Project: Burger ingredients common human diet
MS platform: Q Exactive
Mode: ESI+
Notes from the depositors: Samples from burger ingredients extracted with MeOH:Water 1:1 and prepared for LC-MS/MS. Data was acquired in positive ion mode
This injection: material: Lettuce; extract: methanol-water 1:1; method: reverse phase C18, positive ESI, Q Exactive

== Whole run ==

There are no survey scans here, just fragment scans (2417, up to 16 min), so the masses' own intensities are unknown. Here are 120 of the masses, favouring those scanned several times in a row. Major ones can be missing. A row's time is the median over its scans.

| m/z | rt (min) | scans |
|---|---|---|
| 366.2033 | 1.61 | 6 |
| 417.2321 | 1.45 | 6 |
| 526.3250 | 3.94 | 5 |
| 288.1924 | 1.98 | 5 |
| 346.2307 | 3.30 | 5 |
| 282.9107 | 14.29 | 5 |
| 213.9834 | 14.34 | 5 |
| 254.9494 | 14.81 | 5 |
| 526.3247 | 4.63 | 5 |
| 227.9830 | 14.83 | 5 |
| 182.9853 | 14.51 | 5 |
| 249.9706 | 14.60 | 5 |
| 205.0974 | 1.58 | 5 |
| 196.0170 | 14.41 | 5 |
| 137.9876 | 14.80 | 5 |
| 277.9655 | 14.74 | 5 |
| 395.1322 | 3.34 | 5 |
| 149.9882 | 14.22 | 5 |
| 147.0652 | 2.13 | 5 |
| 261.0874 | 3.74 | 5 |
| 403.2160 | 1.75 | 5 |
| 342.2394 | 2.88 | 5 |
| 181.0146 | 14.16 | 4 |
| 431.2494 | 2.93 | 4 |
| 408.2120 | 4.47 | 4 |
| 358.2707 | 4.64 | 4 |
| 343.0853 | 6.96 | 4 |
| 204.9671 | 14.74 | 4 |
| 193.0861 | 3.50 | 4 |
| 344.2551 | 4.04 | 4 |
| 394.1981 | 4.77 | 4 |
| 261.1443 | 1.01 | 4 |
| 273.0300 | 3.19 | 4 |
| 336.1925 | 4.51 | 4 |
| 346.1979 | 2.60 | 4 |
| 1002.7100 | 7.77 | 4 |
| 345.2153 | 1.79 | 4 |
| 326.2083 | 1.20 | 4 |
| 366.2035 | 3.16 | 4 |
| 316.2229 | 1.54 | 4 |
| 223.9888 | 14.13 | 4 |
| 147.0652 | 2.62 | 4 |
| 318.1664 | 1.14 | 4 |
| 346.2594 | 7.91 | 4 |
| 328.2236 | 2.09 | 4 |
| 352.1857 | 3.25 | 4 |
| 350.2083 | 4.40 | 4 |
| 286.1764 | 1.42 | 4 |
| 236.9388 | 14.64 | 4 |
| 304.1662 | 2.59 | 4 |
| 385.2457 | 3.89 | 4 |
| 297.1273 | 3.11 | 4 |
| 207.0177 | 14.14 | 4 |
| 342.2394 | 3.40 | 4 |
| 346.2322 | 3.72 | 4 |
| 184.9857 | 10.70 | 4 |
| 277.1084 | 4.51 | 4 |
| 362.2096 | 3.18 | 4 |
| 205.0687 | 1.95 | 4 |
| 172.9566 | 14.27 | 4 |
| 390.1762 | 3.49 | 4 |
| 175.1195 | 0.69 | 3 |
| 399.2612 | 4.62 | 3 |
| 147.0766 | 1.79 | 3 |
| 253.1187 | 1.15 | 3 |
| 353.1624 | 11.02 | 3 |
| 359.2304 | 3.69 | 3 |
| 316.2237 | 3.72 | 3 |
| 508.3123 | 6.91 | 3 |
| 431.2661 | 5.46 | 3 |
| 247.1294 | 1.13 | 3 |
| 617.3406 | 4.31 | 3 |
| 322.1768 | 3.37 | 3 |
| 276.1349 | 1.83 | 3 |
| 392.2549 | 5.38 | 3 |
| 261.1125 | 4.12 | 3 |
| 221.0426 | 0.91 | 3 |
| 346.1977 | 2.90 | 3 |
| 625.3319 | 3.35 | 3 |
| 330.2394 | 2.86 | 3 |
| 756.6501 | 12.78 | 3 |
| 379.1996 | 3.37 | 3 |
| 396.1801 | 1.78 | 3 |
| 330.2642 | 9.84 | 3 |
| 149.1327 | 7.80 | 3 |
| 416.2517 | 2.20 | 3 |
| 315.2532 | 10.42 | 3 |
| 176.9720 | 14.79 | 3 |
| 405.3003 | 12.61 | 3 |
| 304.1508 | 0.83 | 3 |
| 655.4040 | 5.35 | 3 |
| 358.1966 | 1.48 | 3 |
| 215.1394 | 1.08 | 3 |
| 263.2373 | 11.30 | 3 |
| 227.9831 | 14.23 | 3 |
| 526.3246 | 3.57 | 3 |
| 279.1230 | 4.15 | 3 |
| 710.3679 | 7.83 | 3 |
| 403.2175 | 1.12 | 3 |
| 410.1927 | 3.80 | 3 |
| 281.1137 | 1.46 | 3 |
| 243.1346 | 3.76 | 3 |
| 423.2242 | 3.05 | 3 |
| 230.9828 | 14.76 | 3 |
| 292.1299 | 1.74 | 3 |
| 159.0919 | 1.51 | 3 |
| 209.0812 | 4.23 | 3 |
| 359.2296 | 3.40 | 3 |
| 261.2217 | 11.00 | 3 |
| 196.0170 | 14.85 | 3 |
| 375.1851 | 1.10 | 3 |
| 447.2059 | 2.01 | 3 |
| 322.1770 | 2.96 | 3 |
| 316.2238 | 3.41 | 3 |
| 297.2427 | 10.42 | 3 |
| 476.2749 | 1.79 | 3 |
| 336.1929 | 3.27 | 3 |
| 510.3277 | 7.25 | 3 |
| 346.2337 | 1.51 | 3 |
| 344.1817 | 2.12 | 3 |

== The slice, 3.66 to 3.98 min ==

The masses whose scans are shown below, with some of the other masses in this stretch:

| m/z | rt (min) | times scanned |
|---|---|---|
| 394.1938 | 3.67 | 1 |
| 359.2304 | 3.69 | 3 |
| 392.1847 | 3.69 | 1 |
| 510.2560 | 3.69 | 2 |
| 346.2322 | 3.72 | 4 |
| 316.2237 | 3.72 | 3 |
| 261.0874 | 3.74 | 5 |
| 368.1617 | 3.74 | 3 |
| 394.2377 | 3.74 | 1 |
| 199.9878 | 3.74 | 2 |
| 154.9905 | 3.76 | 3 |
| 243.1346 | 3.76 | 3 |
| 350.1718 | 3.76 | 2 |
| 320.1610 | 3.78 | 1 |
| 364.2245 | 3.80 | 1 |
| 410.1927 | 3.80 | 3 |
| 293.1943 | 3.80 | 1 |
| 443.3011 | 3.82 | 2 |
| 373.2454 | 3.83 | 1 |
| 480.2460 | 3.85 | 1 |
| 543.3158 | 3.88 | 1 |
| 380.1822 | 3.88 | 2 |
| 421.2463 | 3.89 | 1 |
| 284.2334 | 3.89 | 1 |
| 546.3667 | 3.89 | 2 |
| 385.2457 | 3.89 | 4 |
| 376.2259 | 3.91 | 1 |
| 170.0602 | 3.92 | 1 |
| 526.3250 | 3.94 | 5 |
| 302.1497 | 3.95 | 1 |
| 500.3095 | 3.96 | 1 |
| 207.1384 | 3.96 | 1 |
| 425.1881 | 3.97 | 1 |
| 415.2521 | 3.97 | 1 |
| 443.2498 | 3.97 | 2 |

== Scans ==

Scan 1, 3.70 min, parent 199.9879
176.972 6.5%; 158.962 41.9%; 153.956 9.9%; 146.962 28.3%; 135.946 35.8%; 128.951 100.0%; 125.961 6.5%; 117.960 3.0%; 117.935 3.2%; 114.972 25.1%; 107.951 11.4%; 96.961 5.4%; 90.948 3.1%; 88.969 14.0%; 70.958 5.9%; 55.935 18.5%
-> Likely inorganic or metal-containing ion.

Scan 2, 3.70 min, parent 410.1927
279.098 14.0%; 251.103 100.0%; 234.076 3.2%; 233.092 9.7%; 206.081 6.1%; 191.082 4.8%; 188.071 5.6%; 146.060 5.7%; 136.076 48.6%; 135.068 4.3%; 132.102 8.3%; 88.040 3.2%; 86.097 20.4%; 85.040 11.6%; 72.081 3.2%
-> Likely formula C19H27N3O7 ([M+H]+, ion C19H28N3O7+). Likely class: Polypeptides.
Annotated peaks: 85.040 = C3H5N2O+; 86.097 = C5H12N+; 132.102 = C6H14NO2+; 136.076 = C8H10NO+; 146.060 = C9H8NO+; 188.071 = C11H10NO2+; 191.082 = C10H11N2O2+; 206.081 = C11H12NO3+; 233.092 = C12H13N2O3+ (loss of C7H15NO4); 251.103 = C12H15N2O4+ (loss of C7H13NO3); 279.098 = C13H15N2O5+ (loss of C6H13NO2)
Ranked candidates for C19H27N3O7 [M+H]+: Asp-Tyr-Leu, CC(C)CC(NC(=O)C(Cc1ccc(O)cc1)NC(=O)C(N)CC(=O)O)C(=O)O (0.27); Asp-Tyr-Ile, CCC(C)C(NC(=O)C(Cc1ccc(O)cc1)NC(=O)C(N)CC(=O)O)C(=O)O (0.17); none of these (0.56)

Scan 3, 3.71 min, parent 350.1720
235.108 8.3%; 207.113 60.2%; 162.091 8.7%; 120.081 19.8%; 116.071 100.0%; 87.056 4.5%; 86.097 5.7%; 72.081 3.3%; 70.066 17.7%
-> [M+H]+ of C17H23N3O5; probably Ser-Phe-Pro, NC(CO)C(=O)NC(Cc1ccccc1)C(=O)N1CCCC1C(=O)O or a near isomer. Likely class: Carboxylic acids and derivatives.
Annotated peaks: 70.066 = C4H8N+; 86.097 = C5H12N+; 87.056 = C3H7N2O+; 116.071 = C5H10NO2+; 120.081 = C8H10N+; 162.091 = C10H12NO+ (loss of C7H12N2O4); 207.113 = C11H15N2O2+ (loss of C6H9NO3); 235.108 = C12H15N2O3+ (loss of C5H9NO2)

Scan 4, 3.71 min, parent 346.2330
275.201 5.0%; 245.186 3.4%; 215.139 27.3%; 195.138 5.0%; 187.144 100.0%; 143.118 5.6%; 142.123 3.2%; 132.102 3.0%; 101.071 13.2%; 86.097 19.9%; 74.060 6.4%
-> [M+H]+ of C16H31N3O5; a weak lead is Thr-Ile-Leu, CCC(C)C(NC(=O)C(N)C(C)O)C(=O)NC(CC(C)C)C(=O)O or something close to it. Likely class: Polypeptides.
Annotated peaks: 74.060 = C3H8NO+; 86.097 = C5H12N+; 101.071 = C4H9N2O+; 143.118 = C7H15N2O+; 187.144 = C9H19N2O2+ (loss of C7H13NO3); 195.138 = C12H19O2+ (loss of C4H13N3O3); 215.139 = C10H19N2O3+ (loss of C6H13NO2)
Ranked candidates for C16H31N3O5 [M+H]+: Thr-Ile-Leu, CCC(C)C(NC(=O)C(N)C(C)O)C(=O)NC(CC(C)C)C(=O)O (0.09); Thr-Ile-Ile, CCC(C)C(NC(=O)C(NC(=O)C(N)C(C)O)C(C)CC)C(=O)O (0.05); Thr-Leu-Leu, CC(C)CC(NC(=O)C(CC(C)C)NC(=O)C(N)C(C)O)C(=O)O (0.05); Thr-Leu-Ile, CCC(C)C(NC(=O)C(CC(C)C)NC(=O)C(N)C(C)O)C(=O)O (0.04); none of these (0.77)

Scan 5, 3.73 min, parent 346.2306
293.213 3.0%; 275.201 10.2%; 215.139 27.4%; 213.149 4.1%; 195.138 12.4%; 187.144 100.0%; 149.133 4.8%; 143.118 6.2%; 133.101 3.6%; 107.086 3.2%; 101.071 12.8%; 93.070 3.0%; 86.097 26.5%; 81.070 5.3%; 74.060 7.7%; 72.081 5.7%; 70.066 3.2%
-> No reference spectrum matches. No confident formula. By mass alone: 143.118 C7H15N2O+, 101.071 C4H9N2O+, 86.097 C5H12N+, 81.070 C6H9+, 74.060 C3H8NO+, 72.081 C4H10N+.

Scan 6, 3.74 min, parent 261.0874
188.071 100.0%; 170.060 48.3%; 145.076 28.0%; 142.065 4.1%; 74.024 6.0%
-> Tentative composition C13H13N2O4+.
Annotated peaks: 74.024 = C2H4NO2+ (loss of C11H9NO2); 142.065 = C10H8N+ (loss of C3H5NO4); 145.076 = C9H9N2+ (loss of C4H4O4); 170.060 = C11H8NO+ (loss of C2H5NO3); 188.071 = C11H10NO2+ (loss of C2H3NO2)

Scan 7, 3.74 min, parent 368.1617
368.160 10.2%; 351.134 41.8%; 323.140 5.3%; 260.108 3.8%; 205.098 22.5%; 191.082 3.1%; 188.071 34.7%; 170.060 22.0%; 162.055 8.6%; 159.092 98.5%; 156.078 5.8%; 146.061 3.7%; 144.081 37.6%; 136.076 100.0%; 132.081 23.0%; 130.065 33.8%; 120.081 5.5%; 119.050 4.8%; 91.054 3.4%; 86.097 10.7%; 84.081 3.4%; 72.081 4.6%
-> [M+H]+ of C20H21N3O4; a weak lead is Tryptophyltyrosine, NC(Cc1c[nH]c2ccccc12)C(=O)NC(Cc1ccc(O)cc1)C(=O)O or something close to it. Likely class: Carboxylic acids and derivatives.
Annotated peaks: 72.081 = C4H10N+; 86.097 = C5H12N+; 119.050 = C8H7O+; 120.081 = C8H10N+; 130.065 = C9H8N+; 132.081 = C9H10N+; 136.076 = C8H10NO+; 144.081 = C10H10N+; 156.078 = C6H10N3O2+; 159.092 = C10H11N2+; 162.055 = C9H8NO2+; 170.060 = C11H8NO+ (loss of C9H14N2O3); 188.071 = C11H10NO2+ (loss of C9H12N2O2); 205.098 = C11H13N2O2+ (loss of C9H9NO2); 323.140 = C19H19N2O3+ (loss of CH3NO); 351.134 = C20H19N2O4+ (loss of NH3); 368.160 = C20H22N3O4+ precursor

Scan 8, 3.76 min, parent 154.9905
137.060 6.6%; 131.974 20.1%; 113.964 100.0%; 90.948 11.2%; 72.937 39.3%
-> Likely inorganic or metal-containing ion.

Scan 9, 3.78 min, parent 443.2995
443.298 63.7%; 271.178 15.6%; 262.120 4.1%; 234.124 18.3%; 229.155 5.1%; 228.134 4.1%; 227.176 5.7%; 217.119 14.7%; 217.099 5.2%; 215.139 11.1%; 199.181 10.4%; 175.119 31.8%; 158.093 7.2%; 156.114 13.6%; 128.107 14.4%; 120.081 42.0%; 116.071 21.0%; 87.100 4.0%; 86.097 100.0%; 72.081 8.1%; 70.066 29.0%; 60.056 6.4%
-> Likely formula C20H38N6O5 ([M+H]+, ion C20H39N6O5+).
Annotated peaks: 70.066 = C4H8N+; 72.081 = C4H10N+; 86.097 = C5H12N+; 116.071 = C5H10NO2+; 120.081 = C8H10N+; 128.107 = C7H14NO+; 156.114 = C7H14N3O+; 158.093 = C6H12N3O2+; 175.119 = C6H15N4O2+; 199.181 = C11H23N2O+; 215.139 = C10H19N2O3+; 227.176 = C12H23N2O2+; 228.134 = C10H18N3O3+; 229.155 = C11H21N2O3+; 234.124 = C12H16N3O2+; 271.178 = C12H23N4O3+ (loss of C8H16N2O2); 443.298 = C20H39N6O5+ precursor

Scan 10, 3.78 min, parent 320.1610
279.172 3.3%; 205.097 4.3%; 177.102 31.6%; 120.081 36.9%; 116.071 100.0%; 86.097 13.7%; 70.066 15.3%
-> Likely formula C16H21N3O4 ([M+H]+, ion C16H22N3O4+). Likely class: Carboxylic acids and derivatives.
Annotated peaks: 70.066 = C4H8N+; 86.097 = C5H12N+; 116.071 = C5H10NO2+; 120.081 = C8H10N+; 177.102 = C10H13N2O+ (loss of C6H9NO3); 205.097 = C11H13N2O2+ (loss of C5H9NO2)
Ranked candidates for C16H21N3O4 [M+H]+: Gly-Phe-Pro, NCC(=O)NC(Cc1ccccc1)C(=O)N1CCCC1C(=O)O (0.28); Phe-Gly-Pro, NC(Cc1ccccc1)C(=O)NCC(=O)N1CCCC1C(=O)O (0.09); none of these (0.63)

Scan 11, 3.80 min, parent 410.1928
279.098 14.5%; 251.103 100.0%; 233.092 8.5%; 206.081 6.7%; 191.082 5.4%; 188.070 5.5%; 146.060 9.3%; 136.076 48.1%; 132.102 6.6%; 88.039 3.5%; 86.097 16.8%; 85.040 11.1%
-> Likely formula C19H27N3O7 ([M+H]+, ion C19H28N3O7+). Likely class: Polypeptides.
Annotated peaks: 85.040 = C3H5N2O+; 86.097 = C5H12N+; 132.102 = C6H14NO2+; 136.076 = C8H10NO+; 146.060 = C9H8NO+; 188.070 = C11H10NO2+; 191.082 = C10H11N2O2+; 206.081 = C11H12NO3+; 233.092 = C12H13N2O3+ (loss of C7H15NO4); 251.103 = C12H15N2O4+ (loss of C7H13NO3); 279.098 = C13H15N2O5+ (loss of C6H13NO2)
Ranked candidates for C19H27N3O7 [M+H]+: Asp-Tyr-Leu, CC(C)CC(NC(=O)C(Cc1ccc(O)cc1)NC(=O)C(N)CC(=O)O)C(=O)O (0.27); Asp-Tyr-Ile, CCC(C)C(NC(=O)C(Cc1ccc(O)cc1)NC(=O)C(N)CC(=O)O)C(=O)O (0.17); none of these (0.56)

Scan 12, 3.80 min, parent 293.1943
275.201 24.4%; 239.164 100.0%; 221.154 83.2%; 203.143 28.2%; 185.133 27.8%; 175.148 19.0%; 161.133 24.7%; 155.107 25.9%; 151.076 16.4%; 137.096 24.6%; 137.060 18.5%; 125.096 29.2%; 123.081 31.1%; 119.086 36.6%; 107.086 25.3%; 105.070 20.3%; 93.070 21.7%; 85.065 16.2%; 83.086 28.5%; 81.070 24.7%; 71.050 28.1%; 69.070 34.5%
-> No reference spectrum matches. No confident formula. By mass alone: 161.133 C12H17+, 137.096 C9H13O+, 125.096 C8H13O+, 123.081 C8H11O+, 119.086 C9H11+, 107.086 C8H11+, 105.070 C8H9+, 93.070 C7H9+, 85.065 C5H9O+, 83.086 C6H11+, 81.070 C6H9+, 71.050 C4H7O+, 69.070 C5H9+.

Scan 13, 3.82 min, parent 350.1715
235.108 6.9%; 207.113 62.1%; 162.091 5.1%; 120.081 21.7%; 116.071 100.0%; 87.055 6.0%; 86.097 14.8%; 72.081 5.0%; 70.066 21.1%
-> [M+H]+ of C17H23N3O5; probably Ser-Phe-Pro, NC(CO)C(=O)NC(Cc1ccccc1)C(=O)N1CCCC1C(=O)O or a near isomer.
Annotated peaks: 70.066 = C4H8N+; 72.081 = C4H10N+; 86.097 = C5H12N+; 87.055 = C3H7N2O+; 116.071 = C5H10NO2+; 120.081 = C8H10N+; 162.091 = C10H12NO+ (loss of C7H12N2O4); 207.113 = C11H15N2O2+ (loss of C6H9NO3); 235.108 = C12H15N2O3+ (loss of C5H9NO2)

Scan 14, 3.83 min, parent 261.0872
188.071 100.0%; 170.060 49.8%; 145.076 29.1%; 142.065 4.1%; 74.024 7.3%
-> Likely O=C(O)C1Cc2c([nH]c3ccccc23)C(C(=O)O)N1 (C13H12N2O4, [M+H]+).
Annotated peaks: 74.024 = C2H4NO2+ (loss of C11H9NO2); 142.065 = C10H8N+ (loss of C3H5NO4); 145.076 = C9H9N2+ (loss of C4H4O4); 170.060 = C11H8NO+ (loss of C2H5NO3); 188.071 = C11H10NO2+ (loss of C2H3NO2)
Ranked candidates for C13H12N2O4 [M+H]+: O=C(O)C1Cc2c([nH]c3ccccc23)C(C(=O)O)N1 (0.73); none of these (0.27)

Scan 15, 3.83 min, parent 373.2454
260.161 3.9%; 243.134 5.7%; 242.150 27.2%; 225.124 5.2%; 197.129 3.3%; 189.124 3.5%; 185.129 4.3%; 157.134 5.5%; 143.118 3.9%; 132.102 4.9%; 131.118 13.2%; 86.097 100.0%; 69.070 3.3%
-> [M+H]+ of C17H32N4O5; a weak lead is Gln-Leu-Ile, CCC(C)C(NC(=O)C(CC(C)C)NC(=O)C(N)CCC(N)=O)C(=O)O or something close to it. Likely class: Carboxylic acids and derivatives.
Annotated peaks: 86.097 = C5H12N+; 131.118 = C6H15N2O+; 132.102 = C6H14NO2+; 157.134 = C8H17N2O+; 185.129 = C9H17N2O2+ (loss of C8H16N2O3); 225.124 = C11H17N2O3+ (loss of C6H16N2O2); 242.150 = C11H20N3O3+ (loss of C6H13NO2); 243.134 = C11H19N2O4+ (loss of C6H14N2O)

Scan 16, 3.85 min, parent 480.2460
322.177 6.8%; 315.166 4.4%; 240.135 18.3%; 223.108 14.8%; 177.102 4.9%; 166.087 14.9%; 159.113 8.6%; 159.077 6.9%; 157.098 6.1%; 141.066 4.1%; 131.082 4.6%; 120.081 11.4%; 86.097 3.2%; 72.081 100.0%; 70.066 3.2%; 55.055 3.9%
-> Likely formula C22H33N5O7 ([M+H]+, ion C22H34N5O7+). Likely class: Polypeptides.
Annotated peaks: 72.081 = C4H10N+; 120.081 = C8H10N+; 131.082 = C5H11N2O2+; 141.066 = C6H9N2O2+; 157.098 = C7H13N2O2+; 159.077 = C6H11N2O3+; 159.113 = C7H15N2O2+; 166.087 = C9H12NO2+; 177.102 = C10H13N2O+; 223.108 = C11H15N2O3+; 240.135 = C11H18N3O3+; 315.166 = C13H23N4O5+ (loss of C9H11NO2); 322.177 = C16H24N3O4+ (loss of C6H10N2O3)
Ranked candidates for C22H33N5O7 [M+H]+: CC(N)C(=O)NC(CO)C(=O)NC(C(=O)NCC(=O)NC(Cc1ccccc1)C(=O)O)C(C)C (in silico) (0.13); none of these (0.87)

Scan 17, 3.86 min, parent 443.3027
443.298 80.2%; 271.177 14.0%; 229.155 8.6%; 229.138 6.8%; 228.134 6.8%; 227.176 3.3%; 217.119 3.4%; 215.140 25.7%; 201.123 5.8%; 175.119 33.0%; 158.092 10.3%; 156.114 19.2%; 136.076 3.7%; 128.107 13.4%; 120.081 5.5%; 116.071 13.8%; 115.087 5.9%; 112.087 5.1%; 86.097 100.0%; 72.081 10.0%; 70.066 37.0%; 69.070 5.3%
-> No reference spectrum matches. Candidate ion formulas, none certain: C25H39N4O3+, score 0.35. By mass alone: 158.092 C6H12N3O2+, 156.114 C7H14N3O+, 128.107 C7H14NO+, 120.081 C8H10N+, 116.071 C5H10NO2+, 115.087 C5H11N2O+, 112.087 C5H10N3+, 86.097 C5H12N+, 72.081 C4H10N+, 70.066 C4H8N+, 69.070 C5H9+.

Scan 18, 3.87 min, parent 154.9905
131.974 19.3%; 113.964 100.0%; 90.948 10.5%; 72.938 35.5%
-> Likely inorganic or metal-containing ion.

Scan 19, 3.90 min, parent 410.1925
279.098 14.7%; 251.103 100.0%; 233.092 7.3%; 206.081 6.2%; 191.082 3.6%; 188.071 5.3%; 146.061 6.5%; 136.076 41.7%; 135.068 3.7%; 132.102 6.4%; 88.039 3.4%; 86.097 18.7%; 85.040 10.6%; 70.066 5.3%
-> Likely formula C19H27N3O7 ([M+H]+, ion C19H28N3O7+). Likely class: Polypeptides.
Annotated peaks: 70.066 = C4H8N+; 85.040 = C3H5N2O+; 86.097 = C5H12N+; 132.102 = C6H14NO2+; 136.076 = C8H10NO+; 146.061 = C9H8NO+; 188.071 = C11H10NO2+; 206.081 = C11H12NO3+; 233.092 = C12H13N2O3+ (loss of C7H15NO4); 251.103 = C12H15N2O4+ (loss of C7H13NO3); 279.098 = C13H15N2O5+ (loss of C6H13NO2)
Ranked candidates for C19H27N3O7 [M+H]+: Asp-Tyr-Leu, CC(C)CC(NC(=O)C(Cc1ccc(O)cc1)NC(=O)C(N)CC(=O)O)C(=O)O (0.27); Asp-Tyr-Ile, CCC(C)C(NC(=O)C(Cc1ccc(O)cc1)NC(=O)C(N)CC(=O)O)C(=O)O (0.17); none of these (0.56)

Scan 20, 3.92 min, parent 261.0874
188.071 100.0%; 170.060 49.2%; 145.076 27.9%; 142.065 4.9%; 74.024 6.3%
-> Likely O=C(O)C1Cc2c([nH]c3ccccc23)C(C(=O)O)N1 (C13H12N2O4, [M+H]+).
Annotated peaks: 74.024 = C2H4NO2+ (loss of C11H9NO2); 142.065 = C10H8N+ (loss of C3H5NO4); 145.076 = C9H9N2+ (loss of C4H4O4); 170.060 = C11H8NO+ (loss of C2H5NO3); 188.071 = C11H10NO2+ (loss of C2H3NO2)
Ranked candidates for C13H12N2O4 [M+H]+: O=C(O)C1Cc2c([nH]c3ccccc23)C(C(=O)O)N1 (0.73); none of these (0.27)

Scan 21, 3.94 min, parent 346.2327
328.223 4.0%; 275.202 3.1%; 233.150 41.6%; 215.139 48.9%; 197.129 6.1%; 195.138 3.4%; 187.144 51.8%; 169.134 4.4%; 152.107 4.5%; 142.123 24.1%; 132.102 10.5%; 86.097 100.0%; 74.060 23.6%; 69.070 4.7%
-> Likely formula C16H31N3O5 ([M+H]+, ion C16H32N3O5+). Likely class: Polypeptides.
Annotated peaks: 69.070 = C5H9+; 74.060 = C3H8NO+; 86.097 = C5H12N+; 132.102 = C6H14NO2+; 142.123 = C8H16NO+; 152.107 = C9H14NO+ (loss of C7H18N2O4); 169.134 = C9H17N2O+ (loss of C7H15NO4); 187.144 = C9H19N2O2+ (loss of C7H13NO3); 197.129 = C10H17N2O2+ (loss of C6H15NO3); 215.139 = C10H19N2O3+ (loss of C6H13NO2); 233.150 = C10H21N2O4+ (loss of C6H11NO)
Ranked candidates for C16H31N3O5 [M+H]+: Thr-Ile-Ile, CCC(C)C(NC(=O)C(NC(=O)C(N)C(C)O)C(C)CC)C(=O)O (0.13); Thr-Ile-Leu, CCC(C)C(NC(=O)C(N)C(C)O)C(=O)NC(CC(C)C)C(=O)O (0.07); Thr-Leu-Ile, CCC(C)C(NC(=O)C(CC(C)C)NC(=O)C(N)C(C)O)C(=O)O (0.05); none of these (0.75)

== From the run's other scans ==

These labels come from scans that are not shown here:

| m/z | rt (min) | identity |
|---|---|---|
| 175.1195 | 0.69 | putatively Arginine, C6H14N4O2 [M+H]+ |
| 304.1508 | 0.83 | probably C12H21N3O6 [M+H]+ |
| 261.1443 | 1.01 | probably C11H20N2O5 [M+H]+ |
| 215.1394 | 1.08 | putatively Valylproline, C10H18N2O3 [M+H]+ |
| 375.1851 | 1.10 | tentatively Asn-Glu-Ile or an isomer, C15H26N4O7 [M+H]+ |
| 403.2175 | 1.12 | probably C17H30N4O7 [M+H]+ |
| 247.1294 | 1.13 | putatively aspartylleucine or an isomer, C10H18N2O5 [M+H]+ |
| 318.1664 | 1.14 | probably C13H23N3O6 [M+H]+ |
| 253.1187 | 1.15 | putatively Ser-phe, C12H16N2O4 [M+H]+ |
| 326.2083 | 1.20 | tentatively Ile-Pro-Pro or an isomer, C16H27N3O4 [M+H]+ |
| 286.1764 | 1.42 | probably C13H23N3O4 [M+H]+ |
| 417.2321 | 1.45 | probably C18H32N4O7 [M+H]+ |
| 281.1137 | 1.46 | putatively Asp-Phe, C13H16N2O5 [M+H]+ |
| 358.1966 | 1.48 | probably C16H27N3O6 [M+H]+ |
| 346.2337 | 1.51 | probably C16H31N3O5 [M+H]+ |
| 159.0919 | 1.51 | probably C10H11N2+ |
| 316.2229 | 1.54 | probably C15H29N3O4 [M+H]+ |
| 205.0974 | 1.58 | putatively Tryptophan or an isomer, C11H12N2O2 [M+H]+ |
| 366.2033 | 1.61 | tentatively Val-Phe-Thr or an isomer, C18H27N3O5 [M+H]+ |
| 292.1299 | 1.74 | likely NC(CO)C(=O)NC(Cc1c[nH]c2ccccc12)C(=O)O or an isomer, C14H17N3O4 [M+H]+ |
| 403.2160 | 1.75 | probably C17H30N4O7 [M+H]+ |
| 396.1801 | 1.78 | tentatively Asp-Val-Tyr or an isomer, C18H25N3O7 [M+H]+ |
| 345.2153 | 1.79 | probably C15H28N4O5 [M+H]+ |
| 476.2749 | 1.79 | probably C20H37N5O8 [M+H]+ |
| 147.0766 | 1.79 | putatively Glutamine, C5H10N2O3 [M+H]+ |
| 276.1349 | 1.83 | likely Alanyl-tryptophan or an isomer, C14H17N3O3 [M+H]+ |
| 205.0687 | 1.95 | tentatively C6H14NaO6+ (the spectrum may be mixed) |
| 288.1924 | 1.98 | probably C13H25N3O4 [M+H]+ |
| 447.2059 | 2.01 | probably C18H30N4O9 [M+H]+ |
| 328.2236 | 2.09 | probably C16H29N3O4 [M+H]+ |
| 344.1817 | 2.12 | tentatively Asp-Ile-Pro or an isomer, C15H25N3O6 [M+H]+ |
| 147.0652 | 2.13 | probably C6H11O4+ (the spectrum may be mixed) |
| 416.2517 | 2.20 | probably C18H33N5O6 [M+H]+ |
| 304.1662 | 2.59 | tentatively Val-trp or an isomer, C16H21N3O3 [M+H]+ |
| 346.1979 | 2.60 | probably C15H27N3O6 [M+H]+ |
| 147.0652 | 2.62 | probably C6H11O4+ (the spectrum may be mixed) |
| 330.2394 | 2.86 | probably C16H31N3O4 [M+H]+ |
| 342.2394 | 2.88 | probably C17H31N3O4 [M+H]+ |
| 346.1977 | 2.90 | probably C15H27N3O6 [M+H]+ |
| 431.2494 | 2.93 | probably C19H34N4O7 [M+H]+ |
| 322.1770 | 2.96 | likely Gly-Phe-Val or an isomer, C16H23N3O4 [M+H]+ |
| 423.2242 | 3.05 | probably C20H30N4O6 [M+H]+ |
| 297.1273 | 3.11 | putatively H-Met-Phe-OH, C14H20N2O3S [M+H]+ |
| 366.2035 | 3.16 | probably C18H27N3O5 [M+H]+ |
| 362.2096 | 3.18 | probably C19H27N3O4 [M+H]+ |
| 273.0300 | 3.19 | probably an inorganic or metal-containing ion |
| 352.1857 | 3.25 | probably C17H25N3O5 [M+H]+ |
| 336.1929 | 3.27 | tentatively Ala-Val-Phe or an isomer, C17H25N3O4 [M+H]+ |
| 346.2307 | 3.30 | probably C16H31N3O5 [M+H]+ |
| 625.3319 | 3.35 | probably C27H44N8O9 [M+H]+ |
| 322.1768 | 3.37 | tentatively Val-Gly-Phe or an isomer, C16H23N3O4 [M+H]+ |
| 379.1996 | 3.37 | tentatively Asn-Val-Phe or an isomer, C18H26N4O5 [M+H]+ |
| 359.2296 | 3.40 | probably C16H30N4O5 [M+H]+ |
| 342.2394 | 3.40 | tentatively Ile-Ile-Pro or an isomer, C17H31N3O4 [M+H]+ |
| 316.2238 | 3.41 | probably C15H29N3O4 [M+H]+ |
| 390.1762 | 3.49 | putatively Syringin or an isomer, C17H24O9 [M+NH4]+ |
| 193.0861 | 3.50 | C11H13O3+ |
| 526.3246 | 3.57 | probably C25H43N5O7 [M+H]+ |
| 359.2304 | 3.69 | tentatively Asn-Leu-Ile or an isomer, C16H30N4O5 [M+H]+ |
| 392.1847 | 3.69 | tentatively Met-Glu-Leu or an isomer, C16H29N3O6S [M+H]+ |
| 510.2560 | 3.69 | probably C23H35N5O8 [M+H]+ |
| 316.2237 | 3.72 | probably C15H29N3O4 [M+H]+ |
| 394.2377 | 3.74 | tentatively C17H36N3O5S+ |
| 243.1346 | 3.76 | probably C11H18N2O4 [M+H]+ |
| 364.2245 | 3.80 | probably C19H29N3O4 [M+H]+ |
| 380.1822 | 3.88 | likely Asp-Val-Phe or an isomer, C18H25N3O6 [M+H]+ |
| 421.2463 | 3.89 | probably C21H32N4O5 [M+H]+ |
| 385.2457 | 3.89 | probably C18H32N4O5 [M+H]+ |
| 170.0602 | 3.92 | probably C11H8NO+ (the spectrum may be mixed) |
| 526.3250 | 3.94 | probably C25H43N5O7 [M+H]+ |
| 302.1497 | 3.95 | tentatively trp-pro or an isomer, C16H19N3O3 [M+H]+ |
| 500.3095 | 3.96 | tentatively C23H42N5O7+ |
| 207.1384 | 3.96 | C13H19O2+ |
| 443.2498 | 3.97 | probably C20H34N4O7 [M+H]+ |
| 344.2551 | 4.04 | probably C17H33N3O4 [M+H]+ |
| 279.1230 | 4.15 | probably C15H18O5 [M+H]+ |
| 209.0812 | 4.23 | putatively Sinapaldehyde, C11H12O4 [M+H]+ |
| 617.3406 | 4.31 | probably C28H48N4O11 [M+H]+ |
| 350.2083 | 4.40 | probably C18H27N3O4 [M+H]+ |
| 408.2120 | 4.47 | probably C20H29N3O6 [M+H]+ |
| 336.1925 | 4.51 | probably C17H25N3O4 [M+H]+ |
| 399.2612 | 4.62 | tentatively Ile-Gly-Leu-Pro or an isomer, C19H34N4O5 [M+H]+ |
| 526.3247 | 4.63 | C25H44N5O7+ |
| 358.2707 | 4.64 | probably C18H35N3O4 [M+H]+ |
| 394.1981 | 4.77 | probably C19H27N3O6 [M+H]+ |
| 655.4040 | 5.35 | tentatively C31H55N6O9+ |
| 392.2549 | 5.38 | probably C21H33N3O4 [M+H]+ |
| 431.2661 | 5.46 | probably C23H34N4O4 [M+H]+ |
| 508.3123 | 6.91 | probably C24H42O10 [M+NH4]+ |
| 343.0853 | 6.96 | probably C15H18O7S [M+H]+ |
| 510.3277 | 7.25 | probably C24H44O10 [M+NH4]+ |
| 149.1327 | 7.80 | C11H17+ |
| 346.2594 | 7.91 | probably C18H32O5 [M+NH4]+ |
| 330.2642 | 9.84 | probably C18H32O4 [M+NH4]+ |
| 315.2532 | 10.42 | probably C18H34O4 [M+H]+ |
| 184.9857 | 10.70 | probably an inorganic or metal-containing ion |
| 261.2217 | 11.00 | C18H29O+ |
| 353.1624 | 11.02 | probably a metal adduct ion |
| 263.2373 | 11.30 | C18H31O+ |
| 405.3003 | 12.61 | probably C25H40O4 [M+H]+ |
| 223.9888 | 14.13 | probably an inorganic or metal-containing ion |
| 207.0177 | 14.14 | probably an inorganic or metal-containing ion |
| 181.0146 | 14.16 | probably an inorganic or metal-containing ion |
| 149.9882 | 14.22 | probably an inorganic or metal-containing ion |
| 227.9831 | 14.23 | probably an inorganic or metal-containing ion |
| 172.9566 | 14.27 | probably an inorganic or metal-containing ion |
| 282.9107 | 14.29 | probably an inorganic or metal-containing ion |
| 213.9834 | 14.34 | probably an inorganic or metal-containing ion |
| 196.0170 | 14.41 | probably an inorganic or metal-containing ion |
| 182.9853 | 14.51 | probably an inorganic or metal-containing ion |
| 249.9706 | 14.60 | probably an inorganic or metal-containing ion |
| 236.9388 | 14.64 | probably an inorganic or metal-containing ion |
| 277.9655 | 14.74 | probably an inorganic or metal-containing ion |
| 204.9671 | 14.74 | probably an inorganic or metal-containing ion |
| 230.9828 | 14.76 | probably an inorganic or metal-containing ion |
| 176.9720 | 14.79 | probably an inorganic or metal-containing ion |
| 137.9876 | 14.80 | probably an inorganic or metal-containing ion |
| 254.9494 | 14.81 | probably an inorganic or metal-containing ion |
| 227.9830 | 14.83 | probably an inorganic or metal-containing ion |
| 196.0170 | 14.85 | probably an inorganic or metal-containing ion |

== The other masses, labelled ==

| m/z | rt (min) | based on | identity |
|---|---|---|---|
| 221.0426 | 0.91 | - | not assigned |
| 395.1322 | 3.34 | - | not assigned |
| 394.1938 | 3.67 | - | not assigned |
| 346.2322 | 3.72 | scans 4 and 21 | tentatively Thr-Ile-Leu or an isomer, C16H31N3O5 [M+H]+ |
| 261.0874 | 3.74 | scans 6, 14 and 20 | likely O=C(O)C1Cc2c([nH]c3ccccc23)C(C(=O)O)N1, C13H12N2O4 [M+H]+ |
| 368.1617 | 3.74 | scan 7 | tentatively Tryptophyltyrosine or an isomer, C20H21N3O4 [M+H]+ |
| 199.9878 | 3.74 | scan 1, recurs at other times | probably an inorganic or metal-containing ion (perhaps background, or a peak's tail) |
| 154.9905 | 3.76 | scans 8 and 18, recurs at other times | probably an inorganic or metal-containing ion (perhaps background, or a peak's tail) |
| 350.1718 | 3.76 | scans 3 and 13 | likely Ser-Phe-Pro or an isomer, C17H23N3O5 [M+H]+ |
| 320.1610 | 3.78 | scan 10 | probably C16H21N3O4 [M+H]+ |
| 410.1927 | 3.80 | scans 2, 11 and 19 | probably C19H27N3O7 [M+H]+ |
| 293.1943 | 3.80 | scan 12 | not assigned |
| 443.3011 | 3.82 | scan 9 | probably C20H38N6O5 [M+H]+ |
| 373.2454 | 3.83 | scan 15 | tentatively Gln-Leu-Ile or an isomer, C17H32N4O5 [M+H]+ |
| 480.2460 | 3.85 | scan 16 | probably C22H33N5O7 [M+H]+ |
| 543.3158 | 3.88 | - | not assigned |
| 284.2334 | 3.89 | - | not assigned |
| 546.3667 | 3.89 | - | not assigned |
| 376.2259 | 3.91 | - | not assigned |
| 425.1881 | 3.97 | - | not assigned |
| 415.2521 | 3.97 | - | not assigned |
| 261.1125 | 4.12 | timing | probably [M+H-H2O]+ of the molecule that gives 279.1230 (C15H18O5) |
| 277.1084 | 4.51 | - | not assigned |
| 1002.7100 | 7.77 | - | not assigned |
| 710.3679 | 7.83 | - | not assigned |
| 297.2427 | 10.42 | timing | probably [M+H-H2O]+ of the molecule that gives 315.2532 (C18H34O4) |
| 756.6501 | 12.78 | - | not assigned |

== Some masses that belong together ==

- At 4.15 min, 2 masses probably come from one molecule, C15H18O5: 279.1230 [M+H]+ and 261.1125 [M+H-H2O]+.
- At 10.42 min, 2 masses probably come from one molecule, C18H34O4: 315.2532 [M+H]+ and 297.2427 [M+H-H2O]+.